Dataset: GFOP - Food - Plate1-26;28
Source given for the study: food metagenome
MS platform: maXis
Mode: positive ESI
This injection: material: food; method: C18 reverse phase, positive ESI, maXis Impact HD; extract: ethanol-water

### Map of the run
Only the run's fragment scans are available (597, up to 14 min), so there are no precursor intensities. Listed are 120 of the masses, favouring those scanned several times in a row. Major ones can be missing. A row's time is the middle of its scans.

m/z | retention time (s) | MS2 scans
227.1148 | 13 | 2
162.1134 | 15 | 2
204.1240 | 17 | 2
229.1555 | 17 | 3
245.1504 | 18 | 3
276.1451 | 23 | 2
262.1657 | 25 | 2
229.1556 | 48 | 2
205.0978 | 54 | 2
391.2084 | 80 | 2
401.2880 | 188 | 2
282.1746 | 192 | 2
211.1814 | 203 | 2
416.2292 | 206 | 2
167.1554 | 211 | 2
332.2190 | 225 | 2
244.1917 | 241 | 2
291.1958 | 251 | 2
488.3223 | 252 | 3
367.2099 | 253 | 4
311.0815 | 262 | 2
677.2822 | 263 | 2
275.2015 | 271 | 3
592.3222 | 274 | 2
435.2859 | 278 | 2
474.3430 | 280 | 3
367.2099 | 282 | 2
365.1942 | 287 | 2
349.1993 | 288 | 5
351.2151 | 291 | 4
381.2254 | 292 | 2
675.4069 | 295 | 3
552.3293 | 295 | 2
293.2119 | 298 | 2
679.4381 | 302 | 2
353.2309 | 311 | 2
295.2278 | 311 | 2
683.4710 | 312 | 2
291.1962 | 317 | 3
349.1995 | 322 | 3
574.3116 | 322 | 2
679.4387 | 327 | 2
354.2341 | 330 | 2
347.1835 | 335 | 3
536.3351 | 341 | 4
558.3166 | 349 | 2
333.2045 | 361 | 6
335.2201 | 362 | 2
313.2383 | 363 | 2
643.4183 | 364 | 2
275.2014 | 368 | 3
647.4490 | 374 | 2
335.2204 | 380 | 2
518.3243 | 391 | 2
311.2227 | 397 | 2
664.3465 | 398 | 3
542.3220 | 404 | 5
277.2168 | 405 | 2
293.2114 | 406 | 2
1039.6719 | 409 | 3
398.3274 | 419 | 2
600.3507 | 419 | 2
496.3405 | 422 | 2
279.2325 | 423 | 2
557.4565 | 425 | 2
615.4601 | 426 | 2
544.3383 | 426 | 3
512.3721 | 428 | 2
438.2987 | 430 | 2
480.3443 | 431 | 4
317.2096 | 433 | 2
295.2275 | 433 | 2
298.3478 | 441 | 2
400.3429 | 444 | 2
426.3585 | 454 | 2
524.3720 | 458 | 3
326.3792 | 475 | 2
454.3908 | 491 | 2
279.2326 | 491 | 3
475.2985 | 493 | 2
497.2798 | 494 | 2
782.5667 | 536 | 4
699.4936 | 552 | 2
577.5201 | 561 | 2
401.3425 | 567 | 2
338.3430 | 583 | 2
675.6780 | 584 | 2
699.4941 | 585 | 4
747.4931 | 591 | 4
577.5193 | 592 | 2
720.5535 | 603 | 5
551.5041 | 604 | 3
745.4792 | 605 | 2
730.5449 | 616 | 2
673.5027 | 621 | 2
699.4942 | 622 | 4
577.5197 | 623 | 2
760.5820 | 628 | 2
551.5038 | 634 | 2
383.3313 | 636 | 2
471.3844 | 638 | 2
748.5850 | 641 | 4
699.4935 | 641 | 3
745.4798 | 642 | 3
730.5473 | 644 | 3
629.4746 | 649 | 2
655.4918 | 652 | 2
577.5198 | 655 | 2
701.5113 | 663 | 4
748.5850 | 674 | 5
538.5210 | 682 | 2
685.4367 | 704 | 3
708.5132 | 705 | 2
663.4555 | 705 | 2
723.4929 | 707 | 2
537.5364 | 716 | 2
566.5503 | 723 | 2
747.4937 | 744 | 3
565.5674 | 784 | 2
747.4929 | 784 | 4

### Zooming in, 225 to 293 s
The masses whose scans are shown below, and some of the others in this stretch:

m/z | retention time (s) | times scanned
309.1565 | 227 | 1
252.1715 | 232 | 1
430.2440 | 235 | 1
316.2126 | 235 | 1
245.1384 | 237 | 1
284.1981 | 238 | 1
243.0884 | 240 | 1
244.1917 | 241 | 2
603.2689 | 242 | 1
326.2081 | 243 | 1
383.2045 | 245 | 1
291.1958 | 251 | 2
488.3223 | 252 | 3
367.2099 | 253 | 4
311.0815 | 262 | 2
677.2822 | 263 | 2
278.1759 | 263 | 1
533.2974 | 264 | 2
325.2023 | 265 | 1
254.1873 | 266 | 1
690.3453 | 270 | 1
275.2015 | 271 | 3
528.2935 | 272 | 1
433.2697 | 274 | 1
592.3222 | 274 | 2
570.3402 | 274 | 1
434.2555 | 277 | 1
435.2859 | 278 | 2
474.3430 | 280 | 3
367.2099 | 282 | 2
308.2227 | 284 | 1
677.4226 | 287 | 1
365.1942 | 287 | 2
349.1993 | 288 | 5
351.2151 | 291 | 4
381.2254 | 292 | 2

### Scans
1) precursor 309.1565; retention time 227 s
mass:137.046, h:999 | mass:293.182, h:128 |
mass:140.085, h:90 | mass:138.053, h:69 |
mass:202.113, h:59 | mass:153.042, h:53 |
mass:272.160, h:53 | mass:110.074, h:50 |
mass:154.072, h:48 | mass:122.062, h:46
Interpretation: Ion formula probably C14H21N4O4+. Estimated probability 0.62.
Peak formulas, by exact mass: m/z 122.062 C7H8NO+ | m/z 137.046 C5H5N4O+ | m/z 153.042 C5H5N4O2+

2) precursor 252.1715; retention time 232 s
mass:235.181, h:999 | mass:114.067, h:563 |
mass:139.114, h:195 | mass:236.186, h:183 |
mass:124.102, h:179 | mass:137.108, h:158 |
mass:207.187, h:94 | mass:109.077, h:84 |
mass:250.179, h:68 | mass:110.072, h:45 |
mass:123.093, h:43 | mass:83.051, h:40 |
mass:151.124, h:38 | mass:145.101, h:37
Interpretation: Small ions: 137.108 C8H13N2+, 109.077 C6H9N2+.

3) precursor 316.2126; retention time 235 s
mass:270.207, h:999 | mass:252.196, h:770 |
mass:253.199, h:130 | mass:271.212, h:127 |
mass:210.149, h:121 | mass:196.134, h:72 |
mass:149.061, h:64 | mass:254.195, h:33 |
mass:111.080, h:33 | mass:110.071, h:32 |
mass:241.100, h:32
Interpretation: C16H30NO5+; most likely C16H29NO5 as [M+H]+. No structure assigned. Estimated probability 0.89. Class: Carboxylic acids and derivatives.
Peak formulas, by exact mass: m/z 149.061 C9H9O2+ | m/z 196.134 C11H18NO2+ | m/z 252.196 C15H26NO2+ (CH2O2 + H2O lost) | m/z 270.207 C15H28NO3+ (CH2O2 lost)

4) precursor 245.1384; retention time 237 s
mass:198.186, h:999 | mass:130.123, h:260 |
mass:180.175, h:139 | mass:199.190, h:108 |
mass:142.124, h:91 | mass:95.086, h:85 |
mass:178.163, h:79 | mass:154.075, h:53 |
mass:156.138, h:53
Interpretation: Small ions: 142.124 C8H16NO+, 95.086 C7H11+.

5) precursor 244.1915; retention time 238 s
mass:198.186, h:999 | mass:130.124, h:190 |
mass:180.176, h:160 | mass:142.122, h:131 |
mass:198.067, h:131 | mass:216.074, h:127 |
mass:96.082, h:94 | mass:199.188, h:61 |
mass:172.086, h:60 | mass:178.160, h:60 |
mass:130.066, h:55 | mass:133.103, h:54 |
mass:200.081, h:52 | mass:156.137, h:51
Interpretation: C13H26NO3+; most likely C13H25NO3 as [M+H]+. No structure assigned. Estimated probability 0.91. Class: Carboxylic acids and derivatives.
Peak formulas, by exact mass: m/z 96.082 C6H10N+ | m/z 130.124 C7H16NO+ | m/z 178.160 C12H20N+ | m/z 180.176 C12H22N+ (CH2O2 + H2O lost) | m/z 198.186 C12H24NO+ (CH2O2 lost)

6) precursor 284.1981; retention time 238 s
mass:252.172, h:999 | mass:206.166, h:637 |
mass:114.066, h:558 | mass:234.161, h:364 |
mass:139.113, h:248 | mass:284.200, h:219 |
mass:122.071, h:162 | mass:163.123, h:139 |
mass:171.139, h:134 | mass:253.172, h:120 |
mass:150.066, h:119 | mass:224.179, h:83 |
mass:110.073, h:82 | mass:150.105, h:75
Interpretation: C14H26N3O3+; most likely C14H25N3O3 as [M+H]+. No structure assigned. Estimated probability 0.95.
Peak formulas, by exact mass: m/z 114.066 C4H8N3O+ | m/z 139.113 C9H15O+ | m/z 163.123 C10H15N2+ | m/z 171.139 C10H19O2+ | m/z 206.166 C12H20N3+ (C2H6O3 lost) | m/z 234.161 C13H20N3O+ | m/z 252.172 C13H22N3O2+ (CH4O lost) | m/z 284.200 C14H26N3O3+ (precursor)

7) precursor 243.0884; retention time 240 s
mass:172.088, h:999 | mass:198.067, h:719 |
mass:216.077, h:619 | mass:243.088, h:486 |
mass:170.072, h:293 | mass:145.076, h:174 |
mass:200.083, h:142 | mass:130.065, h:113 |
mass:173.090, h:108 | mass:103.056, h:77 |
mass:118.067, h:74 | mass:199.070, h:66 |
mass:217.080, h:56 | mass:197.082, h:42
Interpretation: lumichrome, C12H10N4O2, [M+H]+, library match (level 2). SMILES Cc1cc2nc3[nH]c(=O)[nH]c(=O)c3nc2cc1C. (Organoheterocyclic compounds / Pteridines and derivatives).
Peak formulas, by exact mass: m/z 103.056 C8H7+ | m/z 118.067 C8H8N+ | m/z 170.072 C10H8N3+ (C2H3NO2 lost) | m/z 172.088 C10H10N3+ (C2HNO2 lost) | m/z 198.067 C11H8N3O+ (CH3NO lost) | m/z 200.083 C11H10N3O+ (HNCO lost) | m/z 216.077 C11H10N3O2+ (HCN lost) | m/z 243.088 C12H11N4O2+ (precursor)

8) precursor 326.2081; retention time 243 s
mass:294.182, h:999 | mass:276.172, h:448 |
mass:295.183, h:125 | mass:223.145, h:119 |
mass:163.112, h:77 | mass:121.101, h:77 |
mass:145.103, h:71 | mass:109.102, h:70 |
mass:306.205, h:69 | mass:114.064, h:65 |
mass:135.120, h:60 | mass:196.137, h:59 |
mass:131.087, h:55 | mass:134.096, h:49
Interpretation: Ion formula probably C16H28N3O4+. Estimated probability 0.59.
Peak formulas, by exact mass: m/z 109.102 C8H13+ | m/z 131.087 C10H11+ | m/z 134.096 C9H12N+ | m/z 145.103 C11H13+ | m/z 163.112 C11H15O+ | m/z 223.145 C12H19N2O2+ | m/z 276.172 C15H22N3O2+ | m/z 294.182 C15H24N3O3+ (CH4O lost)

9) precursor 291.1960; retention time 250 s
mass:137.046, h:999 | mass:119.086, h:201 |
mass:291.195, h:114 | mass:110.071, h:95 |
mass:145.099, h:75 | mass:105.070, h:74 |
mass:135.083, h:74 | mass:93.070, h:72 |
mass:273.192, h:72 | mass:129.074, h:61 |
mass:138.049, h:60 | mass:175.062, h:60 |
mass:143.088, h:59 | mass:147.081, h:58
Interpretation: Ion formula probably C18H27O3+. Some main peaks are unassigned, so the spectrum may be mixed.

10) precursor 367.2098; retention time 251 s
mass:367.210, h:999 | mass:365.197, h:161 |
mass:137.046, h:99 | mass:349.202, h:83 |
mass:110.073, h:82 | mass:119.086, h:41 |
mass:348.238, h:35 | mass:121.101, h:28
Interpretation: Formula candidates: C18H32NaO6+, score 0.32. Small ions: 119.086 C9H11+.

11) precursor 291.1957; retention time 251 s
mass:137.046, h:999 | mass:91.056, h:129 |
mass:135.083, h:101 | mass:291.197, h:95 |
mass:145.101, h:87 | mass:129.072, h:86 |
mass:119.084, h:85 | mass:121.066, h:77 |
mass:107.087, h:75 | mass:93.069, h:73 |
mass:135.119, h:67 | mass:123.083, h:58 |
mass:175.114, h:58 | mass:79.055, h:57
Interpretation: Ion formula probably C18H27O3+. Some main peaks are unassigned, so the spectrum may be mixed.

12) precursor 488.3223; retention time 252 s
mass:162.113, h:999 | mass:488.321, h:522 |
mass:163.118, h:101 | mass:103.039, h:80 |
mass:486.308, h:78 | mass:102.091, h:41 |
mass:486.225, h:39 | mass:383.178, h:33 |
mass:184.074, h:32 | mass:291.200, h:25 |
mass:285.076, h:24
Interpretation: Formula candidates: C25H46NO8+, score 0.42. Small ions: 103.039 C4H7O3+.

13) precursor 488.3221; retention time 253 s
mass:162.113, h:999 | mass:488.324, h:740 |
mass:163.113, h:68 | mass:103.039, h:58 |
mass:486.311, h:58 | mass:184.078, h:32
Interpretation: Small ions: 163.113 C11H15O+, 162.113 C7H16NO3+.

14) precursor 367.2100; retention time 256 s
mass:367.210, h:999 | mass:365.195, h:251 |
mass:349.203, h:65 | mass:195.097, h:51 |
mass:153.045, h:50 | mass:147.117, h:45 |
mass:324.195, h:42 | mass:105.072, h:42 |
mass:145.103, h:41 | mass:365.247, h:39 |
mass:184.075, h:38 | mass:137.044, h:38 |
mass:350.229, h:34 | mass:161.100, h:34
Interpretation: Ion formula probably C18H32NaO6+.

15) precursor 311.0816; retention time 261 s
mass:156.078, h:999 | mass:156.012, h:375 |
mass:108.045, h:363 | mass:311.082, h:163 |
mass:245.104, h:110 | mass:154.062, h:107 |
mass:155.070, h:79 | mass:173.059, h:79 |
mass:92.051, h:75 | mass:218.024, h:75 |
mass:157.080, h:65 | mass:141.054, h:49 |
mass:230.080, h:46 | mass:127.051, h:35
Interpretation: Likely Sulfadimethoxine, COc1cc(NS(=O)(=O)c2ccc(N)cc2)nc(OC)n1 (C12H14N4O4S, [M+H]+). Estimated probability 0.79. Class: Benzene and substituted derivatives.
Peak formulas, by exact mass: m/z 92.051 C6H6N+ | m/z 108.045 C6H6NO+ | m/z 154.062 C6H8N3O2+ | m/z 155.070 C8H11O3+ | m/z 156.012 C6H6NO2S+ | m/z 156.078 C6H10N3O2+ | m/z 218.024 C6H8N3O4S+ (C6H7N lost) | m/z 245.104 C12H13N4O2+ (H2O2S lost) | m/z 311.082 C12H15N4O4S+ (precursor)
Candidates for C12H14N4O4S [M+H]+, with the chance of each: Sulfadimethoxine, COc1cc(NS(=O)(=O)c2ccc(N)cc2)nc(OC)n1 (0.79) | sulphamoprine, COc1cc(OC)nc(NS(=O)(=O)c2ccc(N)cc2)n1 (0.09) | Sulfadoxine, COc1ncnc(NS(=O)(=O)c2ccc(N)cc2)c1OC (0.05) | other (0.07)

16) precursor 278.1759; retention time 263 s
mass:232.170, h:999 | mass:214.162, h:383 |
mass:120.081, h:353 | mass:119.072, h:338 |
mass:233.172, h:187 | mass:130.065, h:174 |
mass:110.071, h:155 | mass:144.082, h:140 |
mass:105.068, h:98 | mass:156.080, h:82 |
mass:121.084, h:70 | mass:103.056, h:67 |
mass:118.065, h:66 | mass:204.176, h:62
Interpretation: C16H24NO3+; most likely C16H23NO3 as [M+H]+. No structure assigned. Estimated probability 0.97. Class: Carboxylic acids and derivatives.
Peak formulas, by exact mass: m/z 103.056 C8H7+ | m/z 118.065 C8H8N+ | m/z 120.081 C8H10N+ | m/z 130.065 C9H8N+ | m/z 144.082 C10H10N+ | m/z 204.176 C14H22N+ (C2H2O3 lost) | m/z 232.170 C15H22NO+ (CH2O2 lost)
Candidates for C16H23NO3 [M+H]+, with the chance of each: CCCCCC(=O)CNC(Cc1ccccc1)C(=O)O (in silico) (0.18) | other (0.82)

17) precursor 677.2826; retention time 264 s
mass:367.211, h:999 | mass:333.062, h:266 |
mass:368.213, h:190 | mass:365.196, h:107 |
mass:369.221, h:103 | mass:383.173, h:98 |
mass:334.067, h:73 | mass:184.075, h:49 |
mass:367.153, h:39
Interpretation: Ion formula probably C35H41N4O10+. A better scan would help confirm this. Estimated probability 0.71.
Peak formulas, by exact mass: m/z 365.196 C15H29N2O8+ | m/z 367.211 C15H31N2O8+ | m/z 369.221 C22H29N2O3+

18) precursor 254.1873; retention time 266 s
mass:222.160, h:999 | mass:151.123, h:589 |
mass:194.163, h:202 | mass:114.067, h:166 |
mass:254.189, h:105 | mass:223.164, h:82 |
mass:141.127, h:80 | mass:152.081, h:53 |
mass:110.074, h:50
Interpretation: Ion formula probably C13H24N3O2+. The call may need more than this one scan.

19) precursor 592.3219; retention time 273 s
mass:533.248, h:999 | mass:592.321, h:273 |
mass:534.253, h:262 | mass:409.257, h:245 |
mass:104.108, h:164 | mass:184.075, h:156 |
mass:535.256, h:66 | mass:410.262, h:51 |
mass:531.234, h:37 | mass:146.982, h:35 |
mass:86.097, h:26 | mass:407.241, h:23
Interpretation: Composition C26H52NNaO10P+; not identified further. Another ion of the same compound would help confirm this.

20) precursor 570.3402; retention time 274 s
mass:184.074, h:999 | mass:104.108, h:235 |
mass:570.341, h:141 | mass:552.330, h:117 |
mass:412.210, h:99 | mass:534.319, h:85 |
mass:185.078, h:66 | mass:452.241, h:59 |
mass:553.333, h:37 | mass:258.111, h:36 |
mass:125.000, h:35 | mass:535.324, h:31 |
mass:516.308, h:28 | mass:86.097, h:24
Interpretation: A weak lead: LPC 18:1;O3, C26H52NO10P, [M+H]+. Estimated probability 0.93.
Peak formulas, by exact mass: m/z 104.108 C5H14NO+ | m/z 184.074 C5H15NO4P+ | m/z 412.210 C17H35NO8P+ | m/z 452.241 C20H39NO8P+ | m/z 552.330 C26H51NO9P+ (H2O lost) | m/z 570.341 C26H53NO10P+ (precursor)

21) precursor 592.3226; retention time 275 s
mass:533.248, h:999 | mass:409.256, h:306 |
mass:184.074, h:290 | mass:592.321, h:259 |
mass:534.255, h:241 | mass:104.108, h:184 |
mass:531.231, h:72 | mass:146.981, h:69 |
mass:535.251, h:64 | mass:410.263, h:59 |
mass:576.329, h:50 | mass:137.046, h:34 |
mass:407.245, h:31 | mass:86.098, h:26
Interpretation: Elutes with scan 20, and the two masses fit one molecule, C26H52NO10P, as [M+H]+ there and [M+Na]+ here. That would make the ion C26H52NNaO10P+.

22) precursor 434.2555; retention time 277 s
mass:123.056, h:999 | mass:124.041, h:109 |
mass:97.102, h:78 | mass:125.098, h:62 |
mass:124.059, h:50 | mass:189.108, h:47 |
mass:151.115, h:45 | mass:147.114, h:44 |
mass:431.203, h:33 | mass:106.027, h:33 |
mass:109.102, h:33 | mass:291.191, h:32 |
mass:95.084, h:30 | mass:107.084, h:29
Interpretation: Small ions: 123.056 C6H7N2O+, 97.102 C7H13+.

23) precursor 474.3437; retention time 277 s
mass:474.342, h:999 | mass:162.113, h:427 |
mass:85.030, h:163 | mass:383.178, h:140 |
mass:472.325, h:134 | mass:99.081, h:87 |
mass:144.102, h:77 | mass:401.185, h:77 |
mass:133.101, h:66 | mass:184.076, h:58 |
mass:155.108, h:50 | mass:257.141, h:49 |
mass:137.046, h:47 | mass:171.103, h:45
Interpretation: Small ions: 171.103 C9H15O3+, 155.108 C9H15O2+, 137.046 C5H5N4O+.

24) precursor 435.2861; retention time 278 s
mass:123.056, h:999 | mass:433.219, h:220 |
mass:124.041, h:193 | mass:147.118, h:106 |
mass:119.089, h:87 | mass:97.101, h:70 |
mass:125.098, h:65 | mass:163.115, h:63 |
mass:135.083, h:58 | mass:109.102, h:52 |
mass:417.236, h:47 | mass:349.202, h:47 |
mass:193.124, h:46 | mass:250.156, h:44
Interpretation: Formula candidates: C24H39N2O5+, score 0.28. Small ions: 147.118 C11H15+, 124.041 C6H6NO2+, 109.102 C8H13+.

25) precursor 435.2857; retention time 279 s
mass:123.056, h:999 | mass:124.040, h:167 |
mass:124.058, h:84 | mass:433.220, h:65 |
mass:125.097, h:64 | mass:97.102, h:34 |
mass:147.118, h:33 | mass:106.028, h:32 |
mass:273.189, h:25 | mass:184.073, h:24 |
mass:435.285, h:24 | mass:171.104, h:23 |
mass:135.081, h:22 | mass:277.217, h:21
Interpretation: Small ions: 125.097 C8H13O+, 123.056 C6H7N2O+.

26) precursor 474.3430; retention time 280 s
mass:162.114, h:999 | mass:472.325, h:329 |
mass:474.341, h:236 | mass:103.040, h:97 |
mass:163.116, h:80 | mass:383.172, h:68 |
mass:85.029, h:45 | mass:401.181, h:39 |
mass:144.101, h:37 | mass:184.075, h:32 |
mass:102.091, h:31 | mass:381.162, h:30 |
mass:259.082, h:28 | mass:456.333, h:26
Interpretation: Ion formula probably C25H48NO7+. A better scan would help confirm this. Estimated probability 0.77.
Peak formulas, by exact mass: m/z 85.029 C4H5O2+ | m/z 103.040 C4H7O3+ | m/z 162.114 C7H16NO3+ | m/z 474.341 C25H48NO7+ (precursor)

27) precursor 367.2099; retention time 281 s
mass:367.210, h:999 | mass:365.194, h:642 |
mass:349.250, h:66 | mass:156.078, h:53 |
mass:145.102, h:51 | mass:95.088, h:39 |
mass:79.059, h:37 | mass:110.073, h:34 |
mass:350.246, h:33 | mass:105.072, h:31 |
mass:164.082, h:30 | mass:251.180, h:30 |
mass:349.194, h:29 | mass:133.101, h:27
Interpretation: Ion formula probably C18H32NaO6+. A better scan would help confirm this.

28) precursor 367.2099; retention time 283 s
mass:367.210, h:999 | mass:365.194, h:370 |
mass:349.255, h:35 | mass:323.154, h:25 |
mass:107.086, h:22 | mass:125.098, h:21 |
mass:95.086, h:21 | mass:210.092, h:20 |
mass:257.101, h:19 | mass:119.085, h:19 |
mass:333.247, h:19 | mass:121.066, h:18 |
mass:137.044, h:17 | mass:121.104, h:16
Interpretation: Ion formula probably C18H32NaO6+.

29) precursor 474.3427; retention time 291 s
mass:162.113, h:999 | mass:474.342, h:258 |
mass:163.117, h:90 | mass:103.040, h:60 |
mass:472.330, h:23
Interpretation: Formula candidates: C25H48NO7+, score 0.62. Under C25H48NO7+: fragments: 162.113 C7H16NO3+, 103.040 C4H7O3+.

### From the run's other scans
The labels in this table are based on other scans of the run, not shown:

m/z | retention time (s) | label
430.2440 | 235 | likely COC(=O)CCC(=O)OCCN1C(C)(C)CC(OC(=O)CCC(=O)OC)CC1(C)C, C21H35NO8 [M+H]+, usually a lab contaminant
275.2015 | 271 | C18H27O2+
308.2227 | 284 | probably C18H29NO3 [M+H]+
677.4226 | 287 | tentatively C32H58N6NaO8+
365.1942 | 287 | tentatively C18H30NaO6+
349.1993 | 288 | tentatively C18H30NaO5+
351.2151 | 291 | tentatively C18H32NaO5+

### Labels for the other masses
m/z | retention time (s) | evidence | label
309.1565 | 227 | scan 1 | tentatively C14H21N4O4+
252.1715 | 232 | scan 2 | no label
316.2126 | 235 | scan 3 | probably C16H29NO5 [M+H]+
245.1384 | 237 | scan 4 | no label
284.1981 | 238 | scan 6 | probably C14H25N3O3 [M+H]+
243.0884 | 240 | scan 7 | putatively lumichrome, C12H10N4O2 [M+H]+
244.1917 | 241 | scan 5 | probably C13H25NO3 [M+H]+
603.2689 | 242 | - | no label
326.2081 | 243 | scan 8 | tentatively C16H28N3O4+
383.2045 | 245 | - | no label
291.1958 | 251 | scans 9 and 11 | tentatively C18H27O3+ (the spectrum may be mixed)
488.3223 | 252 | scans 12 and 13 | no label
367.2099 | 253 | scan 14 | tentatively C18H32NaO6+
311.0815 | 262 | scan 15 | likely Sulfadimethoxine, C12H14N4O4S [M+H]+, often an added standard
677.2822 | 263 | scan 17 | tentatively C35H41N4O10+
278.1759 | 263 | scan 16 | probably C16H23NO3 [M+H]+
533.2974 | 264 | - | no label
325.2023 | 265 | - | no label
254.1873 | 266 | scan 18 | tentatively C13H24N3O2+
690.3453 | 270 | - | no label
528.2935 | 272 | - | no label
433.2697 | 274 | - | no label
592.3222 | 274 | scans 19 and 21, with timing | probably [M+Na]+ of the molecule that gives 570.3402 (tentatively LPC 18:1;O3)
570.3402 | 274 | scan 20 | tentatively LPC 18:1;O3, C26H52NO10P [M+H]+
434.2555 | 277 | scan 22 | no label
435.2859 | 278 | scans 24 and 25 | no label
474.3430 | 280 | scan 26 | tentatively C25H48NO7+
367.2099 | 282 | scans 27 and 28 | tentatively C18H32NaO6+
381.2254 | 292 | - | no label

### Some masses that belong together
- At 274 s, 2 masses probably come from one molecule, tentatively LPC 18:1;O3 (C26H52NO10P): 570.3402 [M+H]+ and 592.3222 [M+Na]+.